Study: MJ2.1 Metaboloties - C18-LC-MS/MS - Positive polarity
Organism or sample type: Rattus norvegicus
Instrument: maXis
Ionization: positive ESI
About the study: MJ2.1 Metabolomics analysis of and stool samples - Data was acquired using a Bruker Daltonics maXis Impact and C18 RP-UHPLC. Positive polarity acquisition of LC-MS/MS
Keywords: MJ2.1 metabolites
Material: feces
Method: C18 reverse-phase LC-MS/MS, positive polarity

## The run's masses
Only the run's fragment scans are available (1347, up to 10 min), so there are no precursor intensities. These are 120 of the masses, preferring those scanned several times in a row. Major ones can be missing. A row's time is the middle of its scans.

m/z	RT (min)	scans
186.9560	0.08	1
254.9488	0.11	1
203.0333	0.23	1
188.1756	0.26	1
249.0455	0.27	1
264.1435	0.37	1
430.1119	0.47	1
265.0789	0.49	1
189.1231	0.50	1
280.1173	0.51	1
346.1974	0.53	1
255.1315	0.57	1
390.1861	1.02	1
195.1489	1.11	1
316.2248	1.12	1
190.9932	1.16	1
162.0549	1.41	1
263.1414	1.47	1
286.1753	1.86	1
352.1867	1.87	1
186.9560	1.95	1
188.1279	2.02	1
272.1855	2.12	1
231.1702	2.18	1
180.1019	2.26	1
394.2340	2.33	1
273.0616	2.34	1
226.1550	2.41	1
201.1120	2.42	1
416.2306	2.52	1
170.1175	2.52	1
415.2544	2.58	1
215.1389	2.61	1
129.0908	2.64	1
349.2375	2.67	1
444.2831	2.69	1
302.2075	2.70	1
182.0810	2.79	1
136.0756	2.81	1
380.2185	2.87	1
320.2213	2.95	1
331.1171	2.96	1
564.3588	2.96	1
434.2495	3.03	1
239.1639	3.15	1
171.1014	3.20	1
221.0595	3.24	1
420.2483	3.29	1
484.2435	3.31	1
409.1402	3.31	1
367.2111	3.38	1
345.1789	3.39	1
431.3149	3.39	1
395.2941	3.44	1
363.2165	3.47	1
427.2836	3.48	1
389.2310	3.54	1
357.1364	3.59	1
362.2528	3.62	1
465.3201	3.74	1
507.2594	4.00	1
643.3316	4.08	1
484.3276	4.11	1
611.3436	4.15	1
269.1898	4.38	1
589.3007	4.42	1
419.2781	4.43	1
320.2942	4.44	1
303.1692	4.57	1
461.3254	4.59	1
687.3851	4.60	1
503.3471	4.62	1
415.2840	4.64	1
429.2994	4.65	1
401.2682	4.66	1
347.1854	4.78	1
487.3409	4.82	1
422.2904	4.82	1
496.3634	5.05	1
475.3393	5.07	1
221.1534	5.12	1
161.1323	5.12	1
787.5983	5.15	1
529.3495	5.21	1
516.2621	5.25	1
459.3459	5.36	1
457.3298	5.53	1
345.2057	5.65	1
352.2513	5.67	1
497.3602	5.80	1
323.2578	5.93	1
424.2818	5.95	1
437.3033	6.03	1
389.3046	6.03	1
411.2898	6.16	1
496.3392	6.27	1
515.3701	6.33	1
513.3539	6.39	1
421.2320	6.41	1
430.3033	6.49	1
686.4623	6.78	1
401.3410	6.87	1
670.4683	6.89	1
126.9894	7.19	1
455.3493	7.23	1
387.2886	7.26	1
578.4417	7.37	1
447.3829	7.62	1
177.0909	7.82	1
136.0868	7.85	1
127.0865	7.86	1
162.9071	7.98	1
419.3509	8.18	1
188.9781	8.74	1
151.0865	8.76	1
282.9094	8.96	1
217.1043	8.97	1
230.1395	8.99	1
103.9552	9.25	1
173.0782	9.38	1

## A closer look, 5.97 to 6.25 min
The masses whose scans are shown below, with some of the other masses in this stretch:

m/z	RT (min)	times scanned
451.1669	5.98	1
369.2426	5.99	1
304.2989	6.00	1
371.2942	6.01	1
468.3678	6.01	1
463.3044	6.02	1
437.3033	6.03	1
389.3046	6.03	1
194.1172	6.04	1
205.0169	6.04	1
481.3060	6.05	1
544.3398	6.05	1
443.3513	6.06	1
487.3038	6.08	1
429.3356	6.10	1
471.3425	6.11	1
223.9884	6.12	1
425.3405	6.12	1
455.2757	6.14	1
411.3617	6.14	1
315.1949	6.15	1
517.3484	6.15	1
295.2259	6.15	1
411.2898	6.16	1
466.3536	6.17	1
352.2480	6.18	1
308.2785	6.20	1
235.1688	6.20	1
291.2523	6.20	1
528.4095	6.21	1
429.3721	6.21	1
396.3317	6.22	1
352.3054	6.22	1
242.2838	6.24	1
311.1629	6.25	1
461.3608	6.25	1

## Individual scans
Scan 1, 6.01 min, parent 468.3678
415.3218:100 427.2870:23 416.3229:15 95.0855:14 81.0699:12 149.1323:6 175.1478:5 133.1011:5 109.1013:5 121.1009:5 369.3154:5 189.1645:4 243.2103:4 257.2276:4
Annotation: Ion C27H50NO5+, likely [M+NH4]+ of C27H46O5; structure open. Confidence 0.93. Class: Steroids and steroid derivatives.
Peak assignments: m/z 415.3218 C27H43O3+ loss of 2 H2O + NH3; m/z 369.3154 C26H41O+; m/z 257.2276 C19H29+; m/z 243.2103 C18H27+; m/z 189.1645 C14H21+; m/z 175.1478 C13H19+; m/z 149.1323 C11H17+; m/z 133.1011 C10H13+; m/z 121.1009 C9H13+; m/z 109.1013 C8H13+; m/z 95.0855 C7H11+; m/z 81.0699 C6H9+

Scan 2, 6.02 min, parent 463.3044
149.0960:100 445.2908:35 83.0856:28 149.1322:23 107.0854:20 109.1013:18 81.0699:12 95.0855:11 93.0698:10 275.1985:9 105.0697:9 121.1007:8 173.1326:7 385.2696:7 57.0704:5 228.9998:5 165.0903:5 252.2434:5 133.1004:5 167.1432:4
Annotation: Ion formula C27H43O6+; adduct and structure open. Confidence 0.99.
Peak assignments: m/z 173.1326 C13H17+; m/z 167.1432 C11H19O+; m/z 165.0903 C10H13O2+; m/z 149.1322 C11H17+; m/z 149.0960 C10H13O+; m/z 133.1004 C10H13+; m/z 121.1007 C9H13+; m/z 109.1013 C8H13+; m/z 107.0854 C8H11+; m/z 105.0697 C8H9+; m/z 95.0855 C7H11+; m/z 93.0698 C7H9+; m/z 83.0856 C6H11+; m/z 81.0699 C6H9+; m/z 57.0704 C4H9+

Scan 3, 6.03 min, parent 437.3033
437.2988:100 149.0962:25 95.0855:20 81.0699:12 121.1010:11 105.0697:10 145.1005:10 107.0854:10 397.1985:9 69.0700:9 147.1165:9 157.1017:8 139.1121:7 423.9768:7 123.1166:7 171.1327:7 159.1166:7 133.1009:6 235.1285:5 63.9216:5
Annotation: Fragments with one fitting formula: 159.1166 C12H15+, 157.1017 C12H13+, 149.0962 C10H13O+, 147.1165 C11H15+, 145.1005 C11H13+, 139.1121 C9H15O+, 133.1009 C10H13+, 123.1166 C9H15+, 121.1010 C9H13+, 107.0854 C8H11+, 105.0697 C8H9+, 95.0855 C7H11+, 81.0699 C6H9+, 69.0700 C5H9+. Candidate ion formulas, none certain: C29H41O3+, score 0.43.

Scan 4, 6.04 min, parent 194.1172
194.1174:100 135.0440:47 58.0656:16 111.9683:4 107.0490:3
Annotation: [M]+ of C11H16NO2; best candidate, uncertain: (4-carboxyphenyl)methyl-trimethylazanium, C[N+](C)(C)Cc1ccc(C(=O)O)cc1. Confidence 0.58.
Candidates for C11H16NO2 [M]+, with the chance of each: 58% (4-carboxyphenyl)methyl-trimethylazanium, C[N+](C)(C)Cc1ccc(C(=O)O)cc1; 6% (3-carboxyphenyl)methyl-trimethylazanium, C[N+](C)(C)Cc1cccc(C(=O)O)c1; 36% other
Peak assignments: m/z 194.1174 precursor; m/z 135.0440 C8H7O2+ loss of C3H9N; m/z 107.0490 C7H7O+ loss of C4H9NO; m/z 58.0656 C3H8N+ loss of C8H8O2

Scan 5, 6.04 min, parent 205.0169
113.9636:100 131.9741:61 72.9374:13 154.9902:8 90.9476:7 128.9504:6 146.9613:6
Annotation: Reads as inorganic or metal-containing ion. Confidence 0.80.

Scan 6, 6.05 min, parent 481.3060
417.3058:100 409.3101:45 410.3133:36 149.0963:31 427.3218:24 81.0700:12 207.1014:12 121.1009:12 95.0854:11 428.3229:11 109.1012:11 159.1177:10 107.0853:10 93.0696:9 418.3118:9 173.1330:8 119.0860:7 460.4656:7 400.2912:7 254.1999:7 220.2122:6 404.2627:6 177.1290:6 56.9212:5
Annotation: Fragments with one fitting formula: 173.1330 C13H17+, 149.0963 C10H13O+, 121.1009 C9H13+, 119.0860 C9H11+, 109.1012 C8H13+, 107.0853 C8H11+, 95.0854 C7H11+, 93.0696 C7H9+, 81.0700 C6H9+.

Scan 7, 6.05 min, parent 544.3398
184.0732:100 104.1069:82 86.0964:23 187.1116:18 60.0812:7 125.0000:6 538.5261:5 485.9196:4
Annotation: [M+H]+ of LPC 20:4, C28H50NO7P (rule-based lipid annotation).
Peak assignments: m/z 187.1116 C13H15O+; m/z 184.0732 C5H15NO4P+; m/z 125.0000 C2H6O4P+; m/z 104.1069 C5H14NO+; m/z 86.0964 C5H12N+; m/z 60.0812 C3H10N+

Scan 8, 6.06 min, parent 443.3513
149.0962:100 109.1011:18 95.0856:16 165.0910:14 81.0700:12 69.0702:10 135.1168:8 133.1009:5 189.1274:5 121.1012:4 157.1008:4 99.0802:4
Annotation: Ion formula C29H47O3+; adduct and structure open. Confidence 0.99. Class: Prenol lipids.
Peak assignments: m/z 189.1274 C13H17O+; m/z 165.0910 C10H13O2+; m/z 157.1008 C12H13+; m/z 149.0962 C10H13O+; m/z 135.1168 C10H15+; m/z 133.1009 C10H13+; m/z 121.1012 C9H13+; m/z 109.1011 C8H13+; m/z 99.0802 C6H11O+; m/z 95.0856 C7H11+; m/z 81.0700 C6H9+; m/z 69.0702 C5H9+

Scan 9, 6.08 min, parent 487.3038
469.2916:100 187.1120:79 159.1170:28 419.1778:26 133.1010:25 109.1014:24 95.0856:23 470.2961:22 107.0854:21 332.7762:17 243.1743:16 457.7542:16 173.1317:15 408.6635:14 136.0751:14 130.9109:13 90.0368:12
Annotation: Best ion formula, uncertain: C29H43O6+. A better scan would help confirm this.

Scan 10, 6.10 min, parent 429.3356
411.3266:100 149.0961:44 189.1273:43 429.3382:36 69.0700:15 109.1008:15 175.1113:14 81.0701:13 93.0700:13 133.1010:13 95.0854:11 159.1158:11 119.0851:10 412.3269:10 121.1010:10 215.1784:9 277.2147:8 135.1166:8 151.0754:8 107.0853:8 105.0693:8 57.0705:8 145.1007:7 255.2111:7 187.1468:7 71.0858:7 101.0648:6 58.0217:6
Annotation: Ion formula C28H45O3+; adduct and structure open. Confidence 1.00.
Candidates for C28H44O3 [M+H]+, with the chance of each: 6% Ergosterol peroxide, CC(C)C(C)C=CC(C)C1CCC2C1(C)CCC1C23C=CC2(CC(O)CCC12C)OO3; 5% 4-carboxyzymosterol, CC(C)=CCCC(C)C1CCC2C3=C(CCC21C)C1(C)CCC(O)C(C(=O)O)C1CC3; 3% C=C(CCC(C)C1CCC2C3C(=O)C=C4CC(O)CCC4(C)C3CCC12C)C(C)(C)O; 86% other
Peak assignments: m/z 429.3382 precursor; m/z 411.3266 C28H43O2+ loss of H2O; m/z 277.2147 C18H29O2+ loss of C10H16O; m/z 255.2111 C19H27+ loss of C9H18O3; m/z 215.1784 C16H23+; m/z 189.1273 C13H17O+; m/z 175.1113 C12H15O+; m/z 159.1158 C12H15+; m/z 151.0754 C9H11O2+; m/z 149.0961 C10H13O+; m/z 145.1007 C11H13+; m/z 135.1166 C10H15+; m/z 133.1010 C10H13+; m/z 121.1010 C9H13+; m/z 119.0851 C9H11+; m/z 109.1008 C8H13+; m/z 107.0853 C8H11+; m/z 105.0693 C8H9+; m/z 95.0854 C7H11+; m/z 93.0700 C7H9+; m/z 81.0701 C6H9+; m/z 71.0858 C5H11+; m/z 69.0700 C5H9+; m/z 57.0705 C4H9+

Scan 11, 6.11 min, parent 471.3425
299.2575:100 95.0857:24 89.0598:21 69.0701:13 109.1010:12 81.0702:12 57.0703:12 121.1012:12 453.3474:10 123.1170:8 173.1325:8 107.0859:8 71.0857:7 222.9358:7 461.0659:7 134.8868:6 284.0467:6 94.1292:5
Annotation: Fragments with one fitting formula: 173.1325 C13H17+, 123.1170 C9H15+, 121.1012 C9H13+, 109.1010 C8H13+, 107.0859 C8H11+, 95.0857 C7H11+, 89.0598 C4H9O2+, 81.0702 C6H9+, 71.0857 C5H11+, 69.0701 C5H9+, 57.0703 C4H9+. Possible markers: 89.0598 (polyethylene glycol unit). Candidate ion formulas, none certain: C25H47N2O6+, score 0.44.

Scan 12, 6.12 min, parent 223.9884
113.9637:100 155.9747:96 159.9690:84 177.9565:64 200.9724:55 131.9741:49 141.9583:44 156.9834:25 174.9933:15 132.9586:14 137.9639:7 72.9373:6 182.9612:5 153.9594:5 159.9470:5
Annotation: Reads as inorganic or metal-containing ion. Confidence 0.80.

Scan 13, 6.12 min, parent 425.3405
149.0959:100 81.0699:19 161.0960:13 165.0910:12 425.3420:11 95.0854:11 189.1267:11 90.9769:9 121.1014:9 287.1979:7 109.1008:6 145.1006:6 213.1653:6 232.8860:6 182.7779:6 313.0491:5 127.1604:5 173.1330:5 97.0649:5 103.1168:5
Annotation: Ion C29H45O2+, likely [M+H]+ of C29H44O2; structure open. Confidence 0.84. Class: Prenol lipids.
Candidates for C29H44O2 [M+H]+, with the chance of each: 50% alpha-Tocotrienol, CC(C)=CCCC(C)=CCCC(C)=CCCC1(C)CCc2c(C)c(O)c(C)c(C)c2O1; 4% CC(=CCCC(C)=CCCC(C)=CCCC1(C)CCc2c(C)cc(C)c(C)c2O1)CO (in silico); 46% other
Peak assignments: m/z 425.3420 precursor; m/z 189.1267 C13H17O+; m/z 173.1330 C13H17+; m/z 165.0910 C10H13O2+; m/z 161.0960 C11H13O+; m/z 149.0959 C10H13O+; m/z 145.1006 C11H13+; m/z 121.1014 C9H13+; m/z 109.1008 C8H13+; m/z 97.0649 C6H9O+; m/z 95.0854 C7H11+; m/z 81.0699 C6H9+

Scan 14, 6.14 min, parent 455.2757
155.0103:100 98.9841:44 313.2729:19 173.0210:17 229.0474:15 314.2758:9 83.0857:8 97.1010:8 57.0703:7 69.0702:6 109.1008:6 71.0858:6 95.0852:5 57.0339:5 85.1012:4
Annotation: Ion C21H44O8P+, likely [M+H]+ of C21H43O8P; structure open. Confidence 0.96. Class: Glycerophospholipids.
Peak assignments: m/z 313.2729 C19H37O3+ loss of C2H7O5P; m/z 229.0474 C6H14O7P+; m/z 173.0210 C3H10O6P+; m/z 155.0103 C3H8O5P+; m/z 109.1008 C8H13+; m/z 98.9841 H4O4P+; m/z 97.1010 C7H13+; m/z 95.0852 C7H11+; m/z 85.1012 C6H13+; m/z 83.0857 C6H11+; m/z 71.0858 C5H11+; m/z 69.0702 C5H9+; m/z 57.0703 C4H9+; m/z 57.0339 C3H5O+

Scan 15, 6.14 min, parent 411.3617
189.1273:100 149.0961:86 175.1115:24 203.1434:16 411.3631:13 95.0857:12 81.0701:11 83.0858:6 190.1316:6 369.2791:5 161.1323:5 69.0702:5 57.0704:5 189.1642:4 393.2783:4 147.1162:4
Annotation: Tentatively CC(C)=CCCC(C)CCCC(C)=CCCC1(C)CCc2cc(C)c(C)c(C)c2O1 or a related isomer (C29H46O, [M+H]+). Confidence 0.51. Class: Prenol lipids.
Candidates, with the chance of each: 9% CC(C)=CCCC(C)CCCC(C)=CCCC1(C)CCc2cc(C)c(C)c(C)c2O1 as [M+H]+; 6% CC(C)=CCCC(C)CCCC(C)CCCC1(C)CCc2c(C)c(O)c(C)c(C)c2O1 as [M+H-H2O]+; 3% CC(C)=CCCC(C)CCCC(C)=CCCC1(C)CCc2c(C)cc(C)c(C)c2O1 as [M+H]+ (in silico); 82% other
Peak assignments: m/z 411.3631 precursor; m/z 203.1434 C14H19O+; m/z 189.1642 C14H21+; m/z 189.1273 C13H17O+; m/z 175.1115 C12H15O+; m/z 161.1323 C12H17+; m/z 149.0961 C10H13O+; m/z 147.1162 C11H15+; m/z 95.0857 C7H11+; m/z 83.0858 C6H11+; m/z 81.0701 C6H9+; m/z 69.0702 C5H9+; m/z 57.0704 C4H9+

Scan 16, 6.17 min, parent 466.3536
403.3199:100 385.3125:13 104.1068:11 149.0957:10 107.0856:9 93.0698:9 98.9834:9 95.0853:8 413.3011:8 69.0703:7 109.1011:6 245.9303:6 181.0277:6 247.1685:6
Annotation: Best ion formula, uncertain: C27H48NO5+. Confidence 0.75.
Peak assignments: m/z 403.3199 C26H43O3+ loss of CH5NO2; m/z 247.1685 C16H23O2+; m/z 149.0957 C10H13O+; m/z 109.1011 C8H13+; m/z 107.0856 C8H11+; m/z 95.0853 C7H11+; m/z 93.0698 C7H9+; m/z 69.0703 C5H9+

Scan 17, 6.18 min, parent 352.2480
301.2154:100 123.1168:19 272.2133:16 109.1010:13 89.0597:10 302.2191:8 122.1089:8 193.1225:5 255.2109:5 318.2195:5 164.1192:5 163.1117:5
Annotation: Best ion formula, uncertain: C20H34NO4+.

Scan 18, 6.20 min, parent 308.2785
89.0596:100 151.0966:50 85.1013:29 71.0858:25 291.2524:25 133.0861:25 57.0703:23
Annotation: Ion C16H38NO4+, likely [M+NH4]+ of C16H34O4; structure open. Confidence 0.97.
Candidates for C16H34O4 [M+NH4]+, with the chance of each: 49% 2-[2-(2-decoxyethoxy)ethoxy]ethanol, CCCCCCCCCCOCCOCCOCCO; 14% 2-[2-[2-(8-methylnonoxy)ethoxy]ethoxy]ethanol, CC(C)CCCCCCCOCCOCCOCCO; 6% 2-[2-[2-(3-methylnonoxy)ethoxy]ethoxy]ethanol, CCCCCCC(C)CCOCCOCCOCCO; 4% 2-[2-[2-(7-methylnonoxy)ethoxy]ethoxy]ethanol, CCC(C)CCCCCCOCCOCCOCCO; 27% other
Peak assignments: m/z 291.2524 C16H35O4+ loss of NH3; m/z 151.0966 C6H15O4+ loss of C10H23N; m/z 85.1013 C6H13+; m/z 71.0858 C5H11+; m/z 57.0703 C4H9+

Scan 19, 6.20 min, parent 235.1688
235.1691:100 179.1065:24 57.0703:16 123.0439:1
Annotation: Likely 3,5-Ditert-butyl-4-hydroxybenzaldehyde, CC(C)(C)c1cc(C=O)cc(C(C)(C)C)c1O (C15H22O2, [M+H]+). Confidence 0.79.
Candidates for C15H22O2 [M+H]+, with the chance of each: 79% 3,5-Ditert-butyl-4-hydroxybenzaldehyde, CC(C)(C)c1cc(C=O)cc(C(C)(C)C)c1O; 6% 3,5-Di-tert-butylsalicylaldehyde, CC(C)(C)c1cc(C=O)c(O)c(C(C)(C)C)c1; 15% other
Peak assignments: m/z 235.1691 precursor; m/z 179.1065 C11H15O2+ loss of C4H8; m/z 123.0439 C7H7O2+ loss of C8H16; m/z 57.0703 C4H9+ loss of C11H14O2

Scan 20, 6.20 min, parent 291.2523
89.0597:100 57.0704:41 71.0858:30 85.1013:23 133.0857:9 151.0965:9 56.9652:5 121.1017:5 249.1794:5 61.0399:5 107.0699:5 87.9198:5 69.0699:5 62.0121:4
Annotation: Elutes with scan 18, and together they fit one molecule, C16H34O4, as [M+NH4]+ there and [M+H]+ here. Tentatively 2-[2-(2-decoxyethoxy)ethoxy]ethanol, CCCCCCCCCCOCCOCCOCCO or a related isomer (C16H34O4, [M+H]+). Confidence 0.53. Class: Organooxygen compounds.
Peak assignments: m/z 151.0965 C6H15O4+ loss of C10H20; m/z 121.1017 C9H13+; m/z 107.0699 C4H11O3+ loss of C12H24O; m/z 85.1013 C6H13+; m/z 71.0858 C5H11+; m/z 69.0699 C5H9+; m/z 57.0704 C4H9+

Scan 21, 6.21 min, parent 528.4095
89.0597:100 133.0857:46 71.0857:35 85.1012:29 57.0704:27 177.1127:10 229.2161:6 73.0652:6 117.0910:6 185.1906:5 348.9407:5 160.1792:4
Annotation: Likely CCCCCCCCCCOCCOCCOCCOCCOCCOCCOCCOCCO or a close isomer (C26H54O9, [M+NH4]+). Confidence 0.71. Class: Organooxygen compounds.
Peak assignments: m/z 229.2161 C14H29O2+; m/z 185.1906 C12H25O+; m/z 177.1127 C8H17O4+; m/z 133.0857 C6H13O3+; m/z 117.0910 C6H13O2+; m/z 89.0597 C4H9O2+; m/z 85.1012 C6H13+; m/z 73.0652 C4H9O+; m/z 71.0857 C5H11+; m/z 57.0704 C4H9+

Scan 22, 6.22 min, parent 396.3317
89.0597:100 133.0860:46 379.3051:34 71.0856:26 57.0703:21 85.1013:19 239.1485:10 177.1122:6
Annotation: Tentatively 2-[2-[2-[2-(2-decoxyethoxy)ethoxy]ethoxy]ethoxy]ethanol, CCCCCCCCCCOCCOCCOCCOCCOCCO or a related isomer (C20H42O6, [M+NH4]+). Confidence 0.51. Class: Organooxygen compounds.
Peak assignments: m/z 379.3051 C20H43O6+ loss of NH3; m/z 239.1485 C10H23O6+ loss of C10H23N; m/z 177.1122 C8H17O4+; m/z 133.0860 C6H13O3+; m/z 89.0597 C4H9O2+; m/z 85.1013 C6H13+; m/z 71.0856 C5H11+; m/z 57.0703 C4H9+

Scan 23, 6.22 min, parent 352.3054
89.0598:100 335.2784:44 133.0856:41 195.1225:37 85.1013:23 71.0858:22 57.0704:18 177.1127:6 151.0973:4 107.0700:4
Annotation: Ion C18H42NO5+, likely [M+NH4]+ of C18H38O5; structure open. Confidence 0.97. Class: Organooxygen compounds.
Candidates for C18H38O5 [M+NH4]+, with the chance of each: 37% 2-[2-[2-(2-decoxyethoxy)ethoxy]ethoxy]ethanol, CCCCCCCCCCOCCOCCOCCOCCO; 5% 2-[2-[2-[2-(8-methylnonoxy)ethoxy]ethoxy]ethoxy]ethanol, CC(C)CCCCCCCOCCOCCOCCOCCO; 58% other
Peak assignments: m/z 335.2784 C18H39O5+ loss of NH3; m/z 195.1225 C8H19O5+ loss of C10H23N; m/z 151.0973 C6H15O4+; m/z 107.0700 C4H11O3+; m/z 85.1013 C6H13+; m/z 71.0858 C5H11+; m/z 57.0704 C4H9+

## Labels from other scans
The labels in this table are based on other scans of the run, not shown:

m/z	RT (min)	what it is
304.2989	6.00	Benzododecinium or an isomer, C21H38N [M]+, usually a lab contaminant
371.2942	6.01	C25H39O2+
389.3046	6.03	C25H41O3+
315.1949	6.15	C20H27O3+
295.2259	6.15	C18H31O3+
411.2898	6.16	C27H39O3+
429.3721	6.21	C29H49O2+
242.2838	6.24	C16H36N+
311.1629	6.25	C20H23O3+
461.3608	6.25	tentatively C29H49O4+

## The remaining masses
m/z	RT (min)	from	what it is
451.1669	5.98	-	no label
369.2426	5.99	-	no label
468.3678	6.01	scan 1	probably C27H46O5 [M+NH4]+
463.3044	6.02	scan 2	C27H43O6+
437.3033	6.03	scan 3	no label
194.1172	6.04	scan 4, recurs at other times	tentatively (4-carboxyphenyl)methyl-trimethylazanium, C11H16NO2 [M]+, usually a lab contaminant (perhaps background, or a peak's tail)
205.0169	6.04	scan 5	probably an inorganic or metal-containing ion
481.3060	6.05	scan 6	no label
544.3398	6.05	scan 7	LPC 20:4, C28H50NO7P [M+H]+
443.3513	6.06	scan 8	C29H47O3+
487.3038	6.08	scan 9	tentatively C29H43O6+
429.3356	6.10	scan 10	C28H45O3+
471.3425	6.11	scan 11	no label
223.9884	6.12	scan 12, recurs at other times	probably an inorganic or metal-containing ion (perhaps background, or a peak's tail)
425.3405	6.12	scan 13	probably C29H44O2 [M+H]+
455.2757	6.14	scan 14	probably C21H43O8P [M+H]+
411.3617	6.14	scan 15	tentatively CC(C)=CCCC(C)CCCC(C)=CCCC1(C)CCc2cc(C)c(C)c(C)c2O1 or an isomer, C29H46O [M+H]+
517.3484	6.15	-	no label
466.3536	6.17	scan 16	tentatively C27H48NO5+
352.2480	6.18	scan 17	tentatively C20H34NO4+
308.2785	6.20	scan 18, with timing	probably [M+NH4]+ of the molecule that gives 291.2523 (tentatively 2-[2-(2-decoxyethoxy)ethoxy]ethanol or an isomer), usually a lab contaminant
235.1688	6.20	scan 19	likely 3,5-Ditert-butyl-4-hydroxybenzaldehyde, C15H22O2 [M+H]+, usually a lab contaminant
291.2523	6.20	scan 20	tentatively 2-[2-(2-decoxyethoxy)ethoxy]ethanol or an isomer, C16H34O4 [M+H]+, usually a lab contaminant
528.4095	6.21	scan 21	likely CCCCCCCCCCOCCOCCOCCOCCOCCOCCOCCOCCO or an isomer, C26H54O9 [M+NH4]+, usually a lab contaminant
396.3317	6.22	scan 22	tentatively 2-[2-[2-[2-(2-decoxyethoxy)ethoxy]ethoxy]ethoxy]ethanol or an isomer, C20H42O6 [M+NH4]+, usually a lab contaminant
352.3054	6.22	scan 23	probably C18H38O5 [M+NH4]+

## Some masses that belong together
- At 6.20 min, 2 masses probably come from one molecule, tentatively 2-[2-(2-decoxyethoxy)ethoxy]ethanol or an isomer (C16H34O4), usually a lab contaminant: 291.2523 [M+H]+ and 308.2785 [M+NH4]+.